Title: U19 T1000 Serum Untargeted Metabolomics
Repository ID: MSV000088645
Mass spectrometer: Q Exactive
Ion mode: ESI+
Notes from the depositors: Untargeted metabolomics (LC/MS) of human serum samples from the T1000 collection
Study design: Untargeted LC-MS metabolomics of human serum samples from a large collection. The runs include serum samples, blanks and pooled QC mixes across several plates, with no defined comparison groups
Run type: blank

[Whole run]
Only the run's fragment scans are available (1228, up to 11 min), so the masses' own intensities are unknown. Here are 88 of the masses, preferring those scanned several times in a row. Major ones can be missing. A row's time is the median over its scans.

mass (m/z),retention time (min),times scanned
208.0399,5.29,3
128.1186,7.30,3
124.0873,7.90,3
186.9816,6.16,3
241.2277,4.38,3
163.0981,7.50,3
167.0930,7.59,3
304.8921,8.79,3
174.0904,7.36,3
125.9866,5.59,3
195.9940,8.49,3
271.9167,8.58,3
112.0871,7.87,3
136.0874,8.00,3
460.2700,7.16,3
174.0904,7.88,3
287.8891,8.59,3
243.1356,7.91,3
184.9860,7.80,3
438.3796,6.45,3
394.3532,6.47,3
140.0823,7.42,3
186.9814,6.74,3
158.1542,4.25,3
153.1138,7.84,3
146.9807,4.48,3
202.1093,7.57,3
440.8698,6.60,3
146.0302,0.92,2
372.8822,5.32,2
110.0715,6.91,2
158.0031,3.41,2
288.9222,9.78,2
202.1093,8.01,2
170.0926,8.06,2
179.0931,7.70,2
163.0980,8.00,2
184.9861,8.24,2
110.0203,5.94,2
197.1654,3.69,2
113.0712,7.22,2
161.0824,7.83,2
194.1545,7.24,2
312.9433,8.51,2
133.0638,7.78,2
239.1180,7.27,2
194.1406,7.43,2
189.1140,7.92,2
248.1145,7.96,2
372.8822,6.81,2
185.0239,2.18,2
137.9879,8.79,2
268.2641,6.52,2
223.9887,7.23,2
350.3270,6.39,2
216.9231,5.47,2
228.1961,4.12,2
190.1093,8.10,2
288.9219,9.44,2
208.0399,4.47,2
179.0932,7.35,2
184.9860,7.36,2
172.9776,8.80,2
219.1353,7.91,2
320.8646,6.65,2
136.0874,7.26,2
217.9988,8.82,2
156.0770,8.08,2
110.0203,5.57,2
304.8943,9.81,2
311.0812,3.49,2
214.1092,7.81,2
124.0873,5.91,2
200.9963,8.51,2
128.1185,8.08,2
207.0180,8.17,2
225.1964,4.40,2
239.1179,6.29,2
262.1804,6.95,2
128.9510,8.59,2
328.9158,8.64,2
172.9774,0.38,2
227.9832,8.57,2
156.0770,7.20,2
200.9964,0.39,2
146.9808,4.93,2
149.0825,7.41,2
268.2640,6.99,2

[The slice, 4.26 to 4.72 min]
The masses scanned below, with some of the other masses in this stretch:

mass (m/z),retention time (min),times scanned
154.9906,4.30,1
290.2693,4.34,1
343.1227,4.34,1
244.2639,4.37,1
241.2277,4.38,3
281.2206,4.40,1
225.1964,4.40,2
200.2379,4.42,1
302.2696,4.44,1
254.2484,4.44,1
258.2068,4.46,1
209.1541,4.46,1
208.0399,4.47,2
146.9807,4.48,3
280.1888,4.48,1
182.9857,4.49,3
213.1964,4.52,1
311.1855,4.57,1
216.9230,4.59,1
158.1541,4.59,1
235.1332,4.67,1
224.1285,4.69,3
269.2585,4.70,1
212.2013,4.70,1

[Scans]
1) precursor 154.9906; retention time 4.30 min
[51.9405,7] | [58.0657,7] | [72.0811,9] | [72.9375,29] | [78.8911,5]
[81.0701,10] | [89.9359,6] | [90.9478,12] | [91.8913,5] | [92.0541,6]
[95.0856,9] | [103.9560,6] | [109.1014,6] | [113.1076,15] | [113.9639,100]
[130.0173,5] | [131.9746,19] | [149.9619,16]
Likely inorganic or metal-containing ion.

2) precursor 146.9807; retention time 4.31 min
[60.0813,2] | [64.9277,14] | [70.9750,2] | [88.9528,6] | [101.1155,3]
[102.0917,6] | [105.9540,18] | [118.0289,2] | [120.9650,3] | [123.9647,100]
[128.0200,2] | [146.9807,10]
Likely inorganic or metal-containing ion.

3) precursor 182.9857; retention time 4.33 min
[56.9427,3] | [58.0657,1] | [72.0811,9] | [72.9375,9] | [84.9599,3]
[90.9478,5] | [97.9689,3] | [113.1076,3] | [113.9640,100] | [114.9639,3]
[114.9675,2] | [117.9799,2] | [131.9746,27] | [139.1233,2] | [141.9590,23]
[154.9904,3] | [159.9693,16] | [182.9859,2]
Likely inorganic or metal-containing ion.

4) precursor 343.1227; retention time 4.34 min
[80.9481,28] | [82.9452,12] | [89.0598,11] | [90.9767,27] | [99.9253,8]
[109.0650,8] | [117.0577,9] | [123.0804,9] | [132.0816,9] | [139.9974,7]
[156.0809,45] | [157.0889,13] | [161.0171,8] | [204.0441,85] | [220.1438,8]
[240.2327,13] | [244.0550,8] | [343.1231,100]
Small ions: 156.0809 C11H10N+, 132.0816 C9H10N+, 123.0804 C8H11O+, 109.0650 C7H9O+, 89.0598 C4H9O2+. No confident formula. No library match.

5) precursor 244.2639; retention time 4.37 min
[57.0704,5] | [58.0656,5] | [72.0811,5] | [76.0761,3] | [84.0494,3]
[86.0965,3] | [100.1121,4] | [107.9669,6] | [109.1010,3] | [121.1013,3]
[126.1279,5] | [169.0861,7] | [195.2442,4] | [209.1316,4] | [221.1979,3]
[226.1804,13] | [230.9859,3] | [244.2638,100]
C15H34NO+; most likely C15H33NO as [M+H]+. No structure assigned.

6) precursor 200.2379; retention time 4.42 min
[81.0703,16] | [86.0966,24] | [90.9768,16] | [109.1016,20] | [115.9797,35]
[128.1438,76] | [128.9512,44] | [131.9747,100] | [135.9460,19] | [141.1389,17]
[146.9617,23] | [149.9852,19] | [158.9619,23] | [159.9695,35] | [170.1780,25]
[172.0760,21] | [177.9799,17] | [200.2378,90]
Best ion formula, uncertain: C13H30N+. Much of the strong signal is not assigned to this ion.

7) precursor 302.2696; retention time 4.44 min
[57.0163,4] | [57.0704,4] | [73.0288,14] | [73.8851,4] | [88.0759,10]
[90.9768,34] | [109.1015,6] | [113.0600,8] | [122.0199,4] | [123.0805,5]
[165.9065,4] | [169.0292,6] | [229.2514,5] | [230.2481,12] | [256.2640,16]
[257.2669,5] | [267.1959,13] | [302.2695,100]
Best ion formula, uncertain: C17H36NO3+.

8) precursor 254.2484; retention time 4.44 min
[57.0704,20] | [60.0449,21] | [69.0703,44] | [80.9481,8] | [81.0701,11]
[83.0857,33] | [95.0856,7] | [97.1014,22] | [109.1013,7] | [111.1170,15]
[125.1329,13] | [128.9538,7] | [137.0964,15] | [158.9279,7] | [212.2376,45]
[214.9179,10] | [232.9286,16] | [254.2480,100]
C16H32NO+; most likely C16H31NO as [M+H]+. No structure assigned.
Candidates for C16H31NO [M+H]+, with the chance of each: 22% N-[(E)-tetradec-2-enyl]acetamide, CCCCCCCCCCCC=CCNC(C)=O; 78% not listed
Assigned peaks: 57.0704 C4H9+ (C12H23NO lost); 60.0449 C2H6NO+ (C14H26 lost); 69.0703 C5H9+ (C11H23NO lost); 81.0701 C6H9+ (C10H23NO lost); 83.0857 C6H11+ (C10H21NO lost); 95.0856 C7H11+ (C9H21NO lost); 97.1014 C7H13+ (C9H19NO lost); 109.1013 C8H13+ (C8H19NO lost); 111.1170 C8H15+ (C8H17NO lost); 125.1329 C9H17+ (C7H15NO lost); 137.0964 C9H13O+; 212.2376 C14H30N+ (C2H2O lost); 254.2480 precursor

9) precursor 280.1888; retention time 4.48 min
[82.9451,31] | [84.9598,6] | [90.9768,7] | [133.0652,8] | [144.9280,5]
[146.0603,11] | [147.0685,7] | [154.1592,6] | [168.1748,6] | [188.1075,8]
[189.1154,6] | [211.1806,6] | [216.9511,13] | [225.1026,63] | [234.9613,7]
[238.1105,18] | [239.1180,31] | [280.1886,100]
Small ions: 168.1748 C11H22N+, 154.1592 C10H20N+. No confident formula. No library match.

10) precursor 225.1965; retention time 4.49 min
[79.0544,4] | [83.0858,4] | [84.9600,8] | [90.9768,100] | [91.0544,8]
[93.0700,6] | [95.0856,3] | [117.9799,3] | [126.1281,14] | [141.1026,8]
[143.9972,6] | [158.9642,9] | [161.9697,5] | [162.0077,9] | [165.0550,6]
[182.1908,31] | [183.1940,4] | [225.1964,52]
Ion formula C13H25N2O+; adduct and structure open. A better scan would help confirm this. Much of the strong signal is not assigned to this ion.

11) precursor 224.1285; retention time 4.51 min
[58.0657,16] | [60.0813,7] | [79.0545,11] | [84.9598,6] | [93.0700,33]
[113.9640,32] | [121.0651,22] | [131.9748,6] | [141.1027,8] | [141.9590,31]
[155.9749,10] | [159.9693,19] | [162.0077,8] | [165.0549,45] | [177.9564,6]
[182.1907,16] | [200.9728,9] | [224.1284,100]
Ion formula C12H18NO3+; adduct and structure open.

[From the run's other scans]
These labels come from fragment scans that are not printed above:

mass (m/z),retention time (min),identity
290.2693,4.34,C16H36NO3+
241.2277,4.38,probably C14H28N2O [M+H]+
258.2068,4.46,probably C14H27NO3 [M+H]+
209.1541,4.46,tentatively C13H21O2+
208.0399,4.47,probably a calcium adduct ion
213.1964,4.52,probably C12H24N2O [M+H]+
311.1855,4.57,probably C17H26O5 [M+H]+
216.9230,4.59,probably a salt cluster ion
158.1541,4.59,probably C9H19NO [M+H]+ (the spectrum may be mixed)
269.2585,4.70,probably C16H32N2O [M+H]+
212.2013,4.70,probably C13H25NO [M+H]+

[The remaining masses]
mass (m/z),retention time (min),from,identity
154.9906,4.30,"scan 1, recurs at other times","probably an inorganic or metal-containing ion (perhaps background, or a peak's tail)"
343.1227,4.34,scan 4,not assigned
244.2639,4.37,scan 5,probably C15H33NO [M+H]+
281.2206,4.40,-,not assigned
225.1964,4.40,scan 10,probably C13H25N2O+ (the spectrum may be mixed)
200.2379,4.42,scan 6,tentatively C13H30N+ (the spectrum may be mixed)
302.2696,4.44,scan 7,tentatively C17H36NO3+
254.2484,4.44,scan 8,probably C16H31NO [M+H]+
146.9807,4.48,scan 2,probably an inorganic or metal-containing ion
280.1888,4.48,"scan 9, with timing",probably [M+Na]+ of the molecule that gives 258.2068 (C14H27NO3)
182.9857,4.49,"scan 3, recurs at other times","probably an inorganic or metal-containing ion (perhaps background, or a peak's tail)"
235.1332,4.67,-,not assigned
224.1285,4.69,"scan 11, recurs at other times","probably C12H18NO3+ (perhaps background, or a peak's tail)"

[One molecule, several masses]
- At 4.46 min, 2 masses probably come from one molecule, C14H27NO3: 258.2068 [M+H]+ and 280.1888 [M+Na]+.